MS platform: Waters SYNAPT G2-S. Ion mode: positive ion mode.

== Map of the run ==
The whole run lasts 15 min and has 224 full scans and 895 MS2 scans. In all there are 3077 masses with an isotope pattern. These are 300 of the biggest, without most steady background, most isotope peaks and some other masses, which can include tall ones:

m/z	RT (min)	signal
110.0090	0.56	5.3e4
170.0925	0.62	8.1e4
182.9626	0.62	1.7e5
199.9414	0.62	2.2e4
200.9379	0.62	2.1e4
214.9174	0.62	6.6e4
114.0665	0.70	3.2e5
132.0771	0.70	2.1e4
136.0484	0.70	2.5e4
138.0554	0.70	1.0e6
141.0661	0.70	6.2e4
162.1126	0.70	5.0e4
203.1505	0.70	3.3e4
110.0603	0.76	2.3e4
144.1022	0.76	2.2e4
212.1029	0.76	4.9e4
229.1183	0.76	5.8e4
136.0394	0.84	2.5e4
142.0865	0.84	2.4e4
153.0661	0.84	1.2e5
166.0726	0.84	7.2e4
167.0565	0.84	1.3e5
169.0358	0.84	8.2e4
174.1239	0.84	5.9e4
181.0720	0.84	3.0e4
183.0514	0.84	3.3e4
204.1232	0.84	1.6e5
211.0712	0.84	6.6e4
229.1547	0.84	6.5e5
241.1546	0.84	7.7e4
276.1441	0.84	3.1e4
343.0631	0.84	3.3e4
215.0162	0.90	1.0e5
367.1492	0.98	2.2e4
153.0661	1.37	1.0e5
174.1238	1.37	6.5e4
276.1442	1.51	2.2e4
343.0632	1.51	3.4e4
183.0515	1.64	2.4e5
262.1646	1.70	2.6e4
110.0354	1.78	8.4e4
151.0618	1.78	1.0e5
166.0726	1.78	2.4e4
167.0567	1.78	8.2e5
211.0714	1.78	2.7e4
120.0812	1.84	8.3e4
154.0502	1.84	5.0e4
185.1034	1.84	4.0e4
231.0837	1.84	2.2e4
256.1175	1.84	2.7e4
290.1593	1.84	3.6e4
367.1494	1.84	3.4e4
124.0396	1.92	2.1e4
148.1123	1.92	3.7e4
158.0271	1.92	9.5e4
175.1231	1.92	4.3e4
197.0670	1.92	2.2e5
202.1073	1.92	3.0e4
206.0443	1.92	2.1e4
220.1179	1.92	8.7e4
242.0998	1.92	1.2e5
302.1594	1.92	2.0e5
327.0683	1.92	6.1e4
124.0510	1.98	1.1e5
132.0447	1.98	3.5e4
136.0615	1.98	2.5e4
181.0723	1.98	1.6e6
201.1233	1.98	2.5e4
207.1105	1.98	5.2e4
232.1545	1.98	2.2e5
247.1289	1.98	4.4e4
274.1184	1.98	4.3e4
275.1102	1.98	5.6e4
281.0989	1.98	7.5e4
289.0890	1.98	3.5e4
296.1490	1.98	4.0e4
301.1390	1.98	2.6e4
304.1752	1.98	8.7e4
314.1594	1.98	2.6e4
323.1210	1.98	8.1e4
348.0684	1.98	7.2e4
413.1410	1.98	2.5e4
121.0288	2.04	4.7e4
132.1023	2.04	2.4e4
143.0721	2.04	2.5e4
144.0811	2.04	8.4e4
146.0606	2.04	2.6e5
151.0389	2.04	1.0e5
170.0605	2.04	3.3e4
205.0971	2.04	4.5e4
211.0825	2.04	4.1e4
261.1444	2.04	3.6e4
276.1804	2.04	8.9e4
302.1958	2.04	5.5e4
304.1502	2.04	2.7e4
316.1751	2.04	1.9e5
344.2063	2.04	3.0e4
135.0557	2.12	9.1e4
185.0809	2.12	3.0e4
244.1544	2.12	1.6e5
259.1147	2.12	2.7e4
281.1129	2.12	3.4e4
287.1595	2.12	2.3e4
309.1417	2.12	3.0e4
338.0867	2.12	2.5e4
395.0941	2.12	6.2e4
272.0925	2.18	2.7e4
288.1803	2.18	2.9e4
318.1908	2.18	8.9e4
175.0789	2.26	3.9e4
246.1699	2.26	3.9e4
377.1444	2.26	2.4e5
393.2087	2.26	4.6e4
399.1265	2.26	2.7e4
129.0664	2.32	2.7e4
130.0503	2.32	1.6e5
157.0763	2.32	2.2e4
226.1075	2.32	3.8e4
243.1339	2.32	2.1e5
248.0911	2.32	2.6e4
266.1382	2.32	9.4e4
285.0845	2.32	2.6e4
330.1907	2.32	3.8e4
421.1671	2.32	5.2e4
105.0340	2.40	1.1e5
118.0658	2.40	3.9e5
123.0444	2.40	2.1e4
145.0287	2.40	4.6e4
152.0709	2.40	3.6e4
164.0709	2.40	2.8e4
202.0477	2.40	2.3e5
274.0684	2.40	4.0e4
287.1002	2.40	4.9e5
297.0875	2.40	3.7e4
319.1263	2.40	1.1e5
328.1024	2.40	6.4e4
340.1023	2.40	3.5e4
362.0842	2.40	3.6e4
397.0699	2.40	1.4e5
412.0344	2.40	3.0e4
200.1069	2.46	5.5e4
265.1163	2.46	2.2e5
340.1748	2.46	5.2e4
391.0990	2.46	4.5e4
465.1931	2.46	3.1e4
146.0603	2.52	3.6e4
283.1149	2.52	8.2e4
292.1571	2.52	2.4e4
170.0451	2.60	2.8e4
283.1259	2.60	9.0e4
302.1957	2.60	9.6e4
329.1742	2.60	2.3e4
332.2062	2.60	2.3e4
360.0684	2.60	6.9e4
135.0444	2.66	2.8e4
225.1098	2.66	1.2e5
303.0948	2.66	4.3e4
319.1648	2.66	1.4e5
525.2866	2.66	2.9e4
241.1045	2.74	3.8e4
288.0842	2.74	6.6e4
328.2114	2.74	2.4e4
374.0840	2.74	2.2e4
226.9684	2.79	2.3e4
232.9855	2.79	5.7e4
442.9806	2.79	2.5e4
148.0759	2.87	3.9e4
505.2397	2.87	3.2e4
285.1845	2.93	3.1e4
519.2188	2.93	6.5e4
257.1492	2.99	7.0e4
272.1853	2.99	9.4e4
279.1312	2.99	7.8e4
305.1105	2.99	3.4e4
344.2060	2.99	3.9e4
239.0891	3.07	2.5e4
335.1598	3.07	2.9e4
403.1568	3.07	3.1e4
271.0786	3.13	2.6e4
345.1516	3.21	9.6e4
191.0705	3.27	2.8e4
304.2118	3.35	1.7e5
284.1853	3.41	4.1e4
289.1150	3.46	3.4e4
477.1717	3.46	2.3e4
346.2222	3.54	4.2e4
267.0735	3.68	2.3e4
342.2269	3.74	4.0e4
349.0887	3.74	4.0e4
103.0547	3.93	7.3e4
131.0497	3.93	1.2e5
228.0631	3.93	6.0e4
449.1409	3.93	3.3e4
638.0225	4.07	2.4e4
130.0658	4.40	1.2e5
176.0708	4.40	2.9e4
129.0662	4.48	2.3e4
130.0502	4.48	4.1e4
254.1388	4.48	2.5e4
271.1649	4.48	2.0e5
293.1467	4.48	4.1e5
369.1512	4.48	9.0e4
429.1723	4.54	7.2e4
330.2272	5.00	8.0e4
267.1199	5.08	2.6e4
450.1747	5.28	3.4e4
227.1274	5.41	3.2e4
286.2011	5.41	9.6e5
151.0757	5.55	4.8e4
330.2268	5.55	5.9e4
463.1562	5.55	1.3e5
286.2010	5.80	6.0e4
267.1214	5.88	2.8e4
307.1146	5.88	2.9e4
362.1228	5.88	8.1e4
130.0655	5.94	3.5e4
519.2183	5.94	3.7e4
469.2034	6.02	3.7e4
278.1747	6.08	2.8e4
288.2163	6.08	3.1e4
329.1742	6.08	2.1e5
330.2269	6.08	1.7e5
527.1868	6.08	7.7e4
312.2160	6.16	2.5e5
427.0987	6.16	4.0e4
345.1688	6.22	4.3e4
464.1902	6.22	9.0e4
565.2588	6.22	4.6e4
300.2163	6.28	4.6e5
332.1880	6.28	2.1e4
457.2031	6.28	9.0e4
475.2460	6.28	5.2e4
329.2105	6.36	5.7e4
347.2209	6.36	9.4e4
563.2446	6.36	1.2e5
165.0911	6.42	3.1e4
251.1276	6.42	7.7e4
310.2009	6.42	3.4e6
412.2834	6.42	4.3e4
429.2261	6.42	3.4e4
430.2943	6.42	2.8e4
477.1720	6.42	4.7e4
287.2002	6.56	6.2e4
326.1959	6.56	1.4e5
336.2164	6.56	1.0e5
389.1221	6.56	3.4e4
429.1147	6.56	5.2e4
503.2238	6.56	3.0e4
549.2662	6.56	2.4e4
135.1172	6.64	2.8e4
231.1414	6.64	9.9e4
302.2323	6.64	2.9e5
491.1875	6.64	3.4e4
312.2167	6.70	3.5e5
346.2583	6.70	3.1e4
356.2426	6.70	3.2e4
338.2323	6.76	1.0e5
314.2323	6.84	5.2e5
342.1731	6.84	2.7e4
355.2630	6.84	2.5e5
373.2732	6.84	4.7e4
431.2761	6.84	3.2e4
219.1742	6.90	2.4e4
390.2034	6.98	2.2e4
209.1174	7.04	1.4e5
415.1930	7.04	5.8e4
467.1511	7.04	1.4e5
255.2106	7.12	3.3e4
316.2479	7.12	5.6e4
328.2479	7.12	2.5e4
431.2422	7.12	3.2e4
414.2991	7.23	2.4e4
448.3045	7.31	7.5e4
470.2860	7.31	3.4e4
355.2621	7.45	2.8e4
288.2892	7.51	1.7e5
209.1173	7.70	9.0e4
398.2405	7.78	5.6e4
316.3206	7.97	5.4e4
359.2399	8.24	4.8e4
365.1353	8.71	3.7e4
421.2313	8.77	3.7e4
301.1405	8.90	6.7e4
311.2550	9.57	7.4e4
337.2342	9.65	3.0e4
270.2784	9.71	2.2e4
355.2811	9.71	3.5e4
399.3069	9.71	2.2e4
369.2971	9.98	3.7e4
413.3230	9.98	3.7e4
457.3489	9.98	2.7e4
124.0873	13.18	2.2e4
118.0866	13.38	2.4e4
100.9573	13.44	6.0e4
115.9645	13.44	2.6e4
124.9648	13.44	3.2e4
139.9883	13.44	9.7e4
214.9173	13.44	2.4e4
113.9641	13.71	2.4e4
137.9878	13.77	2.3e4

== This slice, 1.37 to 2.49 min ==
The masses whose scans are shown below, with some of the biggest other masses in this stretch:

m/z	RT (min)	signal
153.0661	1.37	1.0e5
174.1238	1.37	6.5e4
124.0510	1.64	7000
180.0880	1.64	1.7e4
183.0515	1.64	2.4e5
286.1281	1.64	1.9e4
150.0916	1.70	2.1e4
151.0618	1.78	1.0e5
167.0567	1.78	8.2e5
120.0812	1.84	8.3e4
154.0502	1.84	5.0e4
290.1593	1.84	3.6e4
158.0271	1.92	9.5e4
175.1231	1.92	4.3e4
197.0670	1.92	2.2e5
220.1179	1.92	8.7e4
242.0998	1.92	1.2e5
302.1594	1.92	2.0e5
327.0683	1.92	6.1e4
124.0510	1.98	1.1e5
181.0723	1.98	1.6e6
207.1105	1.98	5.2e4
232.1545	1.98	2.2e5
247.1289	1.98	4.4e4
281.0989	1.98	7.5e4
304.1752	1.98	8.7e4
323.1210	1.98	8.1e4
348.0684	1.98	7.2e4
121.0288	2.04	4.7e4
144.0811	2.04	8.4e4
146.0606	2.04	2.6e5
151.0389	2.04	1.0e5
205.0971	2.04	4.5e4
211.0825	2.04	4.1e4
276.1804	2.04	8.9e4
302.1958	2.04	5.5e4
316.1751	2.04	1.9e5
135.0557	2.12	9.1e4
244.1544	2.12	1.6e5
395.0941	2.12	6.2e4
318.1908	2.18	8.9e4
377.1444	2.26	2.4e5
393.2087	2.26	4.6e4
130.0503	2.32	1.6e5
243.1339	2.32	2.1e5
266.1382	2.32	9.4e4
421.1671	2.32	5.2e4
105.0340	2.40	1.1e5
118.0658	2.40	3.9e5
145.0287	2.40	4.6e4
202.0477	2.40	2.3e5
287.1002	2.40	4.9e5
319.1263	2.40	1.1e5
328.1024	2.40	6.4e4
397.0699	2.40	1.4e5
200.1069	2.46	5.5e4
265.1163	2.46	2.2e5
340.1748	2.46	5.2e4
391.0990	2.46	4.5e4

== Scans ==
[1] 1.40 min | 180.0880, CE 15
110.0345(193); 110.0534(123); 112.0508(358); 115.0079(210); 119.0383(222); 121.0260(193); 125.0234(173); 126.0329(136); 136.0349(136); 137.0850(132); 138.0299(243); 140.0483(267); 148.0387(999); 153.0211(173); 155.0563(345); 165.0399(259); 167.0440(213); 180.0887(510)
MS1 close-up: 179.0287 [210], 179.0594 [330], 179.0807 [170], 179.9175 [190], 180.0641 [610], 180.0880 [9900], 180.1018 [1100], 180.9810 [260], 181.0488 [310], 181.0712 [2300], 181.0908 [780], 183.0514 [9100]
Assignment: Best ion formula, uncertain: C7H10N5O+. This scan alone may not settle the call. Some main peaks are unassigned, so the spectrum may be mixed.

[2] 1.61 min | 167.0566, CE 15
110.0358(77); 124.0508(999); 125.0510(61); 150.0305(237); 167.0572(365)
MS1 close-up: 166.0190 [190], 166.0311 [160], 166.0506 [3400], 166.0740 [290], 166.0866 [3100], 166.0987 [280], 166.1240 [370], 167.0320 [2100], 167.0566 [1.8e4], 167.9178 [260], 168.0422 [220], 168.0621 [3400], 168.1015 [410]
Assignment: Likely formula C6H6N4O2 ([M+H]+, ion C6H7N4O2+). Class: Imidazopyrimidines.
Structure candidates for C6H6N4O2 [M+H]+, most likely first: 7-methylxanthine, Cn1cnc2nc(O)nc(O)c21, p=0.48 | 3-Methylxanthine, Cn1c(=O)[nH]c(=O)c2[nH]cnc21, p=0.07 | 9-Methylxanthine, Cn1cnc2c(=O)[nH]c(=O)[nH]c21, p=0.04 | other, p=0.41
Peak assignments: 167.0572: C6H7N4O2+ (precursor) | 150.0305: C6H4N3O2+ (NH3 lost) | 124.0508: C5H6N3O+ (HNCO lost) | 110.0358: C4H4N3O+ (C2H3NO lost)

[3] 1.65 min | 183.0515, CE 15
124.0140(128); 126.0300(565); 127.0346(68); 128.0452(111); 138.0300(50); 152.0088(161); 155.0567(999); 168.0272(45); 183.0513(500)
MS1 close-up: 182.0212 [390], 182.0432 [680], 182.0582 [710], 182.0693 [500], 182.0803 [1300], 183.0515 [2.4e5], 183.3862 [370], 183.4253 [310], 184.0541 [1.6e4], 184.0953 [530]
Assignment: Likely formula C6H6N4O3 ([M+H]+, ion C6H7N4O3+). Class: Imidazopyrimidines.
Structure candidates for C6H6N4O3 [M+H]+, most likely first: 1-methyluric acid, Cn1c(=O)[nH]c2[nH]c(=O)[nH]c2c1=O, p=0.36 | 3-methyl-4,9-dihydropurine-2,6,8-trione, CN1C(=O)NC(=O)C2=NC(=O)NC21, p=0.28 | CN1C(=O)NC(=N)C(=NC=O)C1=O, p=0.17 | 2-methoxy-7,9-dihydro-1H-purine-6,8-dione, COc1nc2[nH]c(=O)[nH]c2c(=O)[nH]1, p=0.08 | other, p=0.11
Peak assignments: 183.0513: C6H7N4O3+ (precursor) | 155.0567: C5H7N4O2+ (CO lost) | 138.0300: C5H4N3O2+ (CH3NO lost) | 128.0452: C4H6N3O2+ (C2HNO lost) | 126.0300: C4H4N3O2+ (C2H3NO lost) | 124.0140: C4H2N3O2+ (C2H5NO lost)

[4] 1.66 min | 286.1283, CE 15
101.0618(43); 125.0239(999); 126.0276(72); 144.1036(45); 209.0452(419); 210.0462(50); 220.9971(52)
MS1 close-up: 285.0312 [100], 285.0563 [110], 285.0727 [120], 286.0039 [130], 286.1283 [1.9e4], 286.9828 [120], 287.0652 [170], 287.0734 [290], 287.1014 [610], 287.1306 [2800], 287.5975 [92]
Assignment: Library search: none. Tentative formulas, best first: C13H20NO6+, score 0.54. Under C13H20NO6+: assigned ions: 209.0452 C10H9O5+, 125.0239 C6H5O3+.

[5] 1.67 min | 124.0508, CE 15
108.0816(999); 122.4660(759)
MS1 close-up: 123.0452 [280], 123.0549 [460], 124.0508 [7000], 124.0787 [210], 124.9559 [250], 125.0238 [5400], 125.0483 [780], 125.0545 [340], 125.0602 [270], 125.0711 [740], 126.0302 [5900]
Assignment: Best ion formula, uncertain: C5H6N3O+. Possibly formed in the source. Some main peaks are unassigned, so the spectrum may be mixed.

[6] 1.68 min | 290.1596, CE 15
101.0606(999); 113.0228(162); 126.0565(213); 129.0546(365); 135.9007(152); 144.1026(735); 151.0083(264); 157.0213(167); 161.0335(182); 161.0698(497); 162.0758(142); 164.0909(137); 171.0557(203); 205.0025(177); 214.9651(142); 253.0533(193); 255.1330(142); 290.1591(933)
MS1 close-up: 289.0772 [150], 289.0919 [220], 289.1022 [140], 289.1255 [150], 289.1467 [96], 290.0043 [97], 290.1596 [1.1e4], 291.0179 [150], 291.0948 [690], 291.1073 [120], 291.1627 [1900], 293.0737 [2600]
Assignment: Best ion formula, uncertain: C13H24NO6+. This scan alone may not settle the call.
Peak assignments: 290.1591: C13H24NO6+ (precursor) | 164.0909: C6H14NO4+ | 144.1026: C7H14NO2+ | 129.0546: C6H9O3+ | 113.0228: C5H5O3+ | 101.0606: C5H9O2+

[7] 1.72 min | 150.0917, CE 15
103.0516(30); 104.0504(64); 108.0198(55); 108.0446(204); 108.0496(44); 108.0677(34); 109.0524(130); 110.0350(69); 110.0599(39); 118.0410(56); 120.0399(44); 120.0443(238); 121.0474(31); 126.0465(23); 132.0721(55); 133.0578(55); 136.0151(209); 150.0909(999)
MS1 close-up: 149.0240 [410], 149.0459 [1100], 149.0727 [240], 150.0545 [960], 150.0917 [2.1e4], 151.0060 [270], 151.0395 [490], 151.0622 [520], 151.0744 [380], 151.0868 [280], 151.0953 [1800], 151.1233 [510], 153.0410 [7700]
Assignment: Best ion formula, uncertain: C9H12NO+.
Structure candidates for C9H11NO [M+H]+, most likely first: 4-(cyclopropylamino)phenol, Oc1ccc(NC2CC2)cc1, p=0.11 | other, p=0.89
Peak assignments: 150.0909: C9H12NO+ (precursor) | 120.0443: C7H6NO+ (C2H6 lost) | 110.0599: C6H8NO+ (C3H4 lost) | 108.0446: C6H6NO+ (C3H6 lost) | 104.0504: C7H6N+ (C2H6O lost)

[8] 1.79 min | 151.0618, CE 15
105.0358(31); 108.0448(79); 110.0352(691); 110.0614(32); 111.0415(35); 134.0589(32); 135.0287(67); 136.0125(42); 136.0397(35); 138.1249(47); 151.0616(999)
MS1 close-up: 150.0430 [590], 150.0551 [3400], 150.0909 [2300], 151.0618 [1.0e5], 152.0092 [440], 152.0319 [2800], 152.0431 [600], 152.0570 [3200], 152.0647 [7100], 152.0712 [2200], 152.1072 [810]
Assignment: Ion formula C6H7N4O+; adduct and structure open. Class: Imidazopyrimidines. This scan alone may not settle the call.
Peak assignments: 151.0616: C6H7N4O+ (precursor) | 110.0352: C4H4N3O+ (C2H3N lost)

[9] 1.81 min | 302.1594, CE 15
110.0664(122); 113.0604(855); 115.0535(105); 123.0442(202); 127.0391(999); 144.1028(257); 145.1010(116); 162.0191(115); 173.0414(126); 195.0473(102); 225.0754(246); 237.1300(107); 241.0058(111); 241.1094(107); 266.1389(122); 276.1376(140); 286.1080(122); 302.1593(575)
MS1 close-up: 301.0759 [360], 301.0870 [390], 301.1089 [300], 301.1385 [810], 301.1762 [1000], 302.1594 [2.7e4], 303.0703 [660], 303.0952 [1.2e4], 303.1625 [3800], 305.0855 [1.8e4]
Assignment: Best ion formula, uncertain: C14H24NO6+.
Peak assignments: 302.1593: C14H24NO6+ (precursor) | 266.1389: C14H20NO4+ (2 H2O lost) | 225.0754: C11H13O5+ | 145.1010: C11H13+ | 144.1028: C7H14NO2+ | 127.0391: C6H7O3+ | 123.0442: C7H7O2+ | 115.0535: C9H7+ | 113.0604: C6H9O2+

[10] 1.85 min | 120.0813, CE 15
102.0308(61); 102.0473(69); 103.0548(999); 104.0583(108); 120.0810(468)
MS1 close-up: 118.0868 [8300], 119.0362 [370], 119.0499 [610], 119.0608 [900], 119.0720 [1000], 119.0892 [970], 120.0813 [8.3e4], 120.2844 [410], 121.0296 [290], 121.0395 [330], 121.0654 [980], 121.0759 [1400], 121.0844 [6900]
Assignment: Ion formula C8H10N+; adduct and structure open.
Peak assignments: 120.0810: C8H10N+ (precursor) | 103.0548: C8H7+ (NH3 lost)

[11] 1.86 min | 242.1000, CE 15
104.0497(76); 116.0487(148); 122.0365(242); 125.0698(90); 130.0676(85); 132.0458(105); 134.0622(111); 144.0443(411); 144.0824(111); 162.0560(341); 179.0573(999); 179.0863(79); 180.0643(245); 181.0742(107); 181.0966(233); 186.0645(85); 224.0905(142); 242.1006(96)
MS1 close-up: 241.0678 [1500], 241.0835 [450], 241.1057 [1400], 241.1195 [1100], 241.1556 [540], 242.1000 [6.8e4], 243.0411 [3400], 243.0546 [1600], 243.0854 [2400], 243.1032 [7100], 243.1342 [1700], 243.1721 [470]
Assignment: Ion formula C9H17NNaO5+; adduct and structure open. Another ion of the same compound would help confirm this.

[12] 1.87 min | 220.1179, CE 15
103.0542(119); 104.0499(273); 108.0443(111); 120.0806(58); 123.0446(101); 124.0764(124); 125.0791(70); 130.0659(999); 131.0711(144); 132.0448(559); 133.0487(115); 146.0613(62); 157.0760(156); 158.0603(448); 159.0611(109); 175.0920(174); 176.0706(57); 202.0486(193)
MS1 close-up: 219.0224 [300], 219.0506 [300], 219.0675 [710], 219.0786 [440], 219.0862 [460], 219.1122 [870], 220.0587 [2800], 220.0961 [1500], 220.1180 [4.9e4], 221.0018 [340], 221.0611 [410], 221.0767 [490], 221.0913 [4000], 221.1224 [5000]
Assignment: [M+H]+ of C9H17NO5, probably pantothenic acid, CC(C)(CO)C(O)C(=O)NCCC(=O)O.
Structure candidates for C9H17NO5 [M+H]+, most likely first: pantothenic acid, CC(C)(CO)C(O)C(=O)NCCC(=O)O, p=0.76 | 3-[(2,4-dihydroxy-4-methylpentanoyl)amino]propanoic acid, CC(C)(O)CC(O)C(=O)NCCC(=O)O, p=0.03 | other, p=0.21
Peak assignments: 132.0448: C8H6NO+ | 130.0659: C9H8N+ | 124.0764: C7H10NO+ | 123.0446: C7H7O2+ | 120.0806: C8H10N+ | 108.0443: C6H6NO+ | 104.0499: C7H6N+ | 103.0542: C8H7+

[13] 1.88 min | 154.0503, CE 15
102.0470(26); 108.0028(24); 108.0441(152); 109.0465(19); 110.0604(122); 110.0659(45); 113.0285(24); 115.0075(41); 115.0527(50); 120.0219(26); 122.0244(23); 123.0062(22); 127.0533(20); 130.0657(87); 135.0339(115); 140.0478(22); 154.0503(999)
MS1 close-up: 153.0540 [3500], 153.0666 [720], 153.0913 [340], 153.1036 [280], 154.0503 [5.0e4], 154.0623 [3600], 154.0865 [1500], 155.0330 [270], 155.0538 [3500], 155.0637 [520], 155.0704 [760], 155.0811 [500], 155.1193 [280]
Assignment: Ion formula C7H8NO3+; adduct and structure open. This scan alone may not settle the call.

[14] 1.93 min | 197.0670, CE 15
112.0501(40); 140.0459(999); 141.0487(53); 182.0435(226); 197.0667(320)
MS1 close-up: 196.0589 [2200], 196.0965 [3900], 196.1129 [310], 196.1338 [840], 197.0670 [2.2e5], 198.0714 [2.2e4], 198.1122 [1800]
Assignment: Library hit: 1,7-dimethyluric acid; C7H8N4O3; [M+H]+; Cn1c(=O)[nH]c2[nH]c(=O)n(C)c2c1=O. Isomers are not excluded. Belongs to Imidazopyrimidines.
Peak assignments: 197.0667: C7H9N4O3+ (precursor) | 140.0459: C5H6N3O2+ (C2H3NO lost)

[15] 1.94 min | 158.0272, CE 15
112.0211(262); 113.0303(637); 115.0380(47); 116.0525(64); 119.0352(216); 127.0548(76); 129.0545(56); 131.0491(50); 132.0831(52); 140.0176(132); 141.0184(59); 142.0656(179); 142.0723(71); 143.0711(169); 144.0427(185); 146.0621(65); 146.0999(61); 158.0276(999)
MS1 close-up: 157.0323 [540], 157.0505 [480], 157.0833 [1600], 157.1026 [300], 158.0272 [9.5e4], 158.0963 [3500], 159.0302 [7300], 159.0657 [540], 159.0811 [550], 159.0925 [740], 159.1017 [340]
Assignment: Likely formula C6H7NO2S ([M+H]+, ion C6H8NO2S+).
Structure candidates for C6H7NO2S [M+H]+, most likely first: Cc1ncsc1CC(=O)O, p=0.19 | other, p=0.81
Peak assignments: 158.0276: C6H8NO2S+ (precursor) | 140.0176: C6H6NOS+ (H2O lost) | 112.0211: C5H6NS+ (CH2O2 lost)

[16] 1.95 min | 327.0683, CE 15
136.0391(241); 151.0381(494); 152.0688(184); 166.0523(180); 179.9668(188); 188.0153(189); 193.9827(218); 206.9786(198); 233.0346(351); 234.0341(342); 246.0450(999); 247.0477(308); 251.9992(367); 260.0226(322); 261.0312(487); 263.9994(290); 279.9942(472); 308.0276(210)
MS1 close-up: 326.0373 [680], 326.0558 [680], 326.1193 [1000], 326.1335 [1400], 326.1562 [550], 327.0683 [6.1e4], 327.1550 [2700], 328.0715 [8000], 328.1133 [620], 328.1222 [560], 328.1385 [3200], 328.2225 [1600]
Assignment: Likely metal adduct ion.

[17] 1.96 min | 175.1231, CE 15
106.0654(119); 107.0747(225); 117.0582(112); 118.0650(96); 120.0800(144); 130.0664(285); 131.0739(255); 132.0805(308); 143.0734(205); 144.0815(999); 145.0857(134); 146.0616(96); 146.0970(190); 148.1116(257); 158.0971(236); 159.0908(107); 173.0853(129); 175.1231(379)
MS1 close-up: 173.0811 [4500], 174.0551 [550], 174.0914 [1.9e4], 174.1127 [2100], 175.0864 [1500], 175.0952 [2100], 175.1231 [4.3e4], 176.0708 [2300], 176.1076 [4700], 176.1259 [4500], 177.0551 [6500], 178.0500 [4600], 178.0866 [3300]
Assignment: Likely formula C11H14N2 ([M+H]+, ion C11H15N2+).
Peak assignments: 175.1231: C11H15N2+ (precursor) | 159.0908: C10H11N2+ (CH4 lost) | 158.0971: C11H12N+ (NH3 lost) | 148.1116: C10H14N+ (HCN lost) | 146.0970: C10H12N+ (CH3N lost) | 144.0815: C10H10N+ (CH5N lost) | 132.0805: C9H10N+ (C2H5N lost) | 130.0664: C9H8N+ (C2H7N lost) | 120.0800: C8H10N+ (C3H5N lost) | 118.0650: C8H8N+ (C3H7N lost) | 106.0654: C7H8N+ (C4H7N lost)

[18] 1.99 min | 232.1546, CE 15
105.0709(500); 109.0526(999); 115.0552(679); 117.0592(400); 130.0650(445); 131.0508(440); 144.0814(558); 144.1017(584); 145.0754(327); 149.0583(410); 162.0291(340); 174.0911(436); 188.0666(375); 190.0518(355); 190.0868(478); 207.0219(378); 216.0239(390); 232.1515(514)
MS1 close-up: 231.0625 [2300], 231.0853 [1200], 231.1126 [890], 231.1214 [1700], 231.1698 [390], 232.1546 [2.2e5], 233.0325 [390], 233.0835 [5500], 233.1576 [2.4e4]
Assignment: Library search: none. Tentative formulas, best first: C11H22NO4+, score 0.25.

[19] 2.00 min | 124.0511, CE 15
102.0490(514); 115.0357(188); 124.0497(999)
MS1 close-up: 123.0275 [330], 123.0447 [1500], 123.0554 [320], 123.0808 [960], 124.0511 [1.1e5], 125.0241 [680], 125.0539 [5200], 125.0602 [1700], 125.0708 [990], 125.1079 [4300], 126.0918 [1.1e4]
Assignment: Best ion formula, uncertain: C5H6N3O+. Possibly formed in the source.

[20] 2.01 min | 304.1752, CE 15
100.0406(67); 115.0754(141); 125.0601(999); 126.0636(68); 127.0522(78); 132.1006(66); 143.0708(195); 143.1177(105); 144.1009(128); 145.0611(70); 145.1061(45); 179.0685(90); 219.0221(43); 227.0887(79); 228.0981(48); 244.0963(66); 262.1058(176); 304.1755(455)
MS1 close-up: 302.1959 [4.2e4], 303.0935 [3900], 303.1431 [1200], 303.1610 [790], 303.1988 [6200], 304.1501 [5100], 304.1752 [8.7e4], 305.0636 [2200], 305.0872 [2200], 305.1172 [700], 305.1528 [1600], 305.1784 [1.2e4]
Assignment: Likely formula C14H25NO6 ([M+H]+, ion C14H26NO6+).
Peak assignments: 304.1755: C14H26NO6+ (precursor) | 144.1009: C7H14NO2+ | 143.0708: C7H11O3+ | 125.0601: C7H9O2+ | 115.0754: C6H11O2+ | 100.0406: C4H6NO2+

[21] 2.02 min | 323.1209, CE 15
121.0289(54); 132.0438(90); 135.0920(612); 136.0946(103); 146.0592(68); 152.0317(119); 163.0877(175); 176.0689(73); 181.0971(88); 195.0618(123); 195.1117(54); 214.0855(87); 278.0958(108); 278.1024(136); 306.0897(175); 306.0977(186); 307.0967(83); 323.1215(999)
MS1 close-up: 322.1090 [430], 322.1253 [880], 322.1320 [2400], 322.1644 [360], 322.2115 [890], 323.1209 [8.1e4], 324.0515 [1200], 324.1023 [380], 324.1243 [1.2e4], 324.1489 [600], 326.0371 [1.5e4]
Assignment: Best ion formula, uncertain: C13H20N2NaO6+. The call may need more than this one scan.
Peak assignments: 323.1215: C13H20N2NaO6+ (precursor) | 306.0977: C13H17NNaO6+ (NH3 lost) | 278.1024: C12H17NNaO5+ (CH3NO lost) | 214.0855: C11H13NNaO2+ | 181.0971: C9H13N2O2+ | 176.0689: C8H11NNaO2+ | 163.0877: C9H11N2O+ | 152.0317: C5H7NNaO3+ | 146.0592: C9H8NO+ | 135.0920: C8H11N2+ | 132.0438: C8H6NO+ | 121.0289: C7H5O2+

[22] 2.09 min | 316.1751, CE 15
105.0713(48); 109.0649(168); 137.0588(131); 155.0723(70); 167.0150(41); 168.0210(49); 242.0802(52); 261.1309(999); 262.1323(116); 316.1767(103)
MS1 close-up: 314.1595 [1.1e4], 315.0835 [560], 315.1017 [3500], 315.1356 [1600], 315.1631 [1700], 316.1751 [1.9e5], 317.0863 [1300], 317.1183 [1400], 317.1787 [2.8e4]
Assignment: Best ion formula, uncertain: C15H26NO6+. This scan alone may not settle the call.

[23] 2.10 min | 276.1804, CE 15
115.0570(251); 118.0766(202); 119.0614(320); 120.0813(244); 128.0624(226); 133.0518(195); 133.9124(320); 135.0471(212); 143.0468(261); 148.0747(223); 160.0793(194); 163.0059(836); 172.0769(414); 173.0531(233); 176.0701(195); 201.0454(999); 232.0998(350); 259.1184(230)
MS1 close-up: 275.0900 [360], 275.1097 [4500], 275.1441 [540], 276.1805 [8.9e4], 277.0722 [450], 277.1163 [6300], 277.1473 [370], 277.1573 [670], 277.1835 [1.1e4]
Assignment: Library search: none. Formula: undetermined. By mass alone: 120.0813 C8H10N+. Possible markers: 120.0813 (phenylalanine immonium).

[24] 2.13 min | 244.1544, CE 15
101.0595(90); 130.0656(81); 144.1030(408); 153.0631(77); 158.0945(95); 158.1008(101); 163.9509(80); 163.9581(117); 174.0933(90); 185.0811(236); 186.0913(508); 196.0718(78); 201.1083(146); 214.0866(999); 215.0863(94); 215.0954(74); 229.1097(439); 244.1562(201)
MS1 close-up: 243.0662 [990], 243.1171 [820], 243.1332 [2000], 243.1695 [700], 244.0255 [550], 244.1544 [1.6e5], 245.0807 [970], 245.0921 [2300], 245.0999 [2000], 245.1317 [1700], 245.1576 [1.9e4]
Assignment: Best ion formula, uncertain: C12H22NO4+. This scan alone may not settle the call. Some main peaks are unassigned, so the spectrum may be mixed.

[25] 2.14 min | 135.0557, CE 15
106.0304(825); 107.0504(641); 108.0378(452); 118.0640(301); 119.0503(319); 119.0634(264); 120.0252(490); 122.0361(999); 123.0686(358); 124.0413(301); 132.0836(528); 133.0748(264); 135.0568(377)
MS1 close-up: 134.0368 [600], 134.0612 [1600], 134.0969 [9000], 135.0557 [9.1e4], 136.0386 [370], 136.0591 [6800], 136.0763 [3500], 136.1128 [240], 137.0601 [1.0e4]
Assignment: Ion formula C7H7N2O+; adduct and structure open. This scan alone may not settle the call. Some main peaks are unassigned, so the spectrum may be mixed.

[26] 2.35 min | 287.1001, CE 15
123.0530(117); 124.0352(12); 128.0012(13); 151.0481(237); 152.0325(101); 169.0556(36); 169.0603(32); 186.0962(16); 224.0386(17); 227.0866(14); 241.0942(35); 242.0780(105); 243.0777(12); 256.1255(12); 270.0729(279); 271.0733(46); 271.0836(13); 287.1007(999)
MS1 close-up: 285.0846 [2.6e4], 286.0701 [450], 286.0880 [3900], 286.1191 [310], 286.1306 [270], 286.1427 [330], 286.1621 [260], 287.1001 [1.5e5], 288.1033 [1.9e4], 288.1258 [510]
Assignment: Best structure, with high confidence: Phenylacetylglutamine, NC(=O)CCC(NC(=O)Cc1ccccc1)C(=O)O (C13H16N2O4, [M+Na]+).
Structure candidates for C13H16N2O4 [M+Na]+, most likely first: Phenylacetylglutamine, NC(=O)CCC(NC(=O)Cc1ccccc1)C(=O)O, p=0.91 | other, p=0.09
Peak assignments: 287.1007: C13H16N2NaO4+ (precursor) | 270.0729: C13H13NNaO4+ (NH3 lost) | 242.0780: C12H13NNaO3+ (CH3NO lost) | 241.0942: C12H14N2NaO2+ (CH2O2 lost) | 169.0603: C7H9N2O3+ | 152.0325: C5H7NNaO3+ | 151.0481: C5H8N2NaO2+ | 123.0530: C4H8N2NaO+

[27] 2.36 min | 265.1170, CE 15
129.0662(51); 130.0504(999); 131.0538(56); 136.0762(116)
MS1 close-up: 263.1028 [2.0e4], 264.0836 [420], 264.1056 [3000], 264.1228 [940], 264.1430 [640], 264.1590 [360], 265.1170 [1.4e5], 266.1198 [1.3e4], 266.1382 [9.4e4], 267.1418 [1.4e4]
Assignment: Comes out with scan 26, and the two masses fit one molecule, C13H16N2O4, as [M+Na]+ there and [M+H]+ here. Best structure, with high confidence: Phenylacetylglutamine, NC(=O)CCC(NC(=O)Cc1ccccc1)C(=O)O (C13H16N2O4, [M+H]+).
Structure candidates for C13H16N2O4 [M+H]+, most likely first: Phenylacetylglutamine, NC(=O)CCC(NC(=O)Cc1ccccc1)C(=O)O, p=0.94 | other, p=0.06
Peak assignments: 136.0762: C8H10NO+ (*NC(=O)Cc1ccccc1) | 130.0504: C5H8NO3+ (*C(CCC(N)=O)C(=O)O) | 129.0662: C5H9N2O2+

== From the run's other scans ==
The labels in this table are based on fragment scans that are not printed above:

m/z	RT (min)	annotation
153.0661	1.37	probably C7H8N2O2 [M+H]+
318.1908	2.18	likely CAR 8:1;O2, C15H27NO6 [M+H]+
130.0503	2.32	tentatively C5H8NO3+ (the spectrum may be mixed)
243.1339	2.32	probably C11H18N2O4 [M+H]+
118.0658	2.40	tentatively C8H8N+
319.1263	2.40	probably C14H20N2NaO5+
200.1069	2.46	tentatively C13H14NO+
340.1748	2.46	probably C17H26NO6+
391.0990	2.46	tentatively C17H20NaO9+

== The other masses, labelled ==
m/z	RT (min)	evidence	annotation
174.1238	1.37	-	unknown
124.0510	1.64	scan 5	tentatively C5H6N3O+ (the spectrum may be mixed)
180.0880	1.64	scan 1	tentatively C7H10N5O+ (the spectrum may be mixed)
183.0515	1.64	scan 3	probably C6H6N4O3 [M+H]+
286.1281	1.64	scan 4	unknown
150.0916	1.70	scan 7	tentatively C9H12NO+
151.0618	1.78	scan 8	probably C6H7N4O+
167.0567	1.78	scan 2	probably C6H6N4O2 [M+H]+
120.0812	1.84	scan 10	C8H10N+
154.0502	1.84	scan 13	probably C7H8NO3+
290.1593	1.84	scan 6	tentatively C13H24NO6+
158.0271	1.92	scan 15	probably C6H7NO2S [M+H]+
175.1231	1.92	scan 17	probably C11H14N2 [M+H]+
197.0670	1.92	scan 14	putatively 1,7-dimethyluric acid, C7H8N4O3 [M+H]+
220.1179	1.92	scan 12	likely pantothenic acid, C9H17NO5 [M+H]+
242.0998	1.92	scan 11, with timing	probably [M+Na]+ of the molecule that gives 220.1179 (likely pantothenic acid)
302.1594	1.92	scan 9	tentatively C14H24NO6+
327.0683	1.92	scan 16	probably a metal adduct ion
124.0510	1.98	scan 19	tentatively C5H6N3O+
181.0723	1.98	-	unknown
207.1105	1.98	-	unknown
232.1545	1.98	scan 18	unknown
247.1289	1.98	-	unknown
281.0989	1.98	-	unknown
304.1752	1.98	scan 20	probably C14H25NO6 [M+H]+
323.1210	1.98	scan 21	tentatively C13H20N2NaO6+
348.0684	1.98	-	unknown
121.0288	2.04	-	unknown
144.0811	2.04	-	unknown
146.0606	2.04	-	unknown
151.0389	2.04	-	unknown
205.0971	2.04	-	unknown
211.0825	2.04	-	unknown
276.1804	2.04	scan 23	unknown
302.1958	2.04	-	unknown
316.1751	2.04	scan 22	tentatively C15H26NO6+
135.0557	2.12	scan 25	probably C7H7N2O+ (the spectrum may be mixed)
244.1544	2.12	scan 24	tentatively C12H22NO4+ (the spectrum may be mixed)
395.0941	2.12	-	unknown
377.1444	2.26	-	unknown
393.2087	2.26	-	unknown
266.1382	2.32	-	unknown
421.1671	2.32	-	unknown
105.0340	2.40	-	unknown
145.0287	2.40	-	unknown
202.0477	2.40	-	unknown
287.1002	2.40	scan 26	Phenylacetylglutamine, C13H16N2O4 [M+Na]+
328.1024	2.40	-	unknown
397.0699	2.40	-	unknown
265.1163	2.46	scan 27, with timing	probably [M+H]+ of the molecule that gives 287.1002 (Phenylacetylglutamine)

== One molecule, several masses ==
- At 1.92 min, 2 masses probably come from one molecule, likely pantothenic acid (C9H17NO5): 220.1179 [M+H]+ and 242.0998 [M+Na]+.
- At 2.40 min, 2 masses probably come from one molecule, Phenylacetylglutamine (C13H16N2O4): 287.1002 [M+Na]+ and 265.1163 [M+H]+.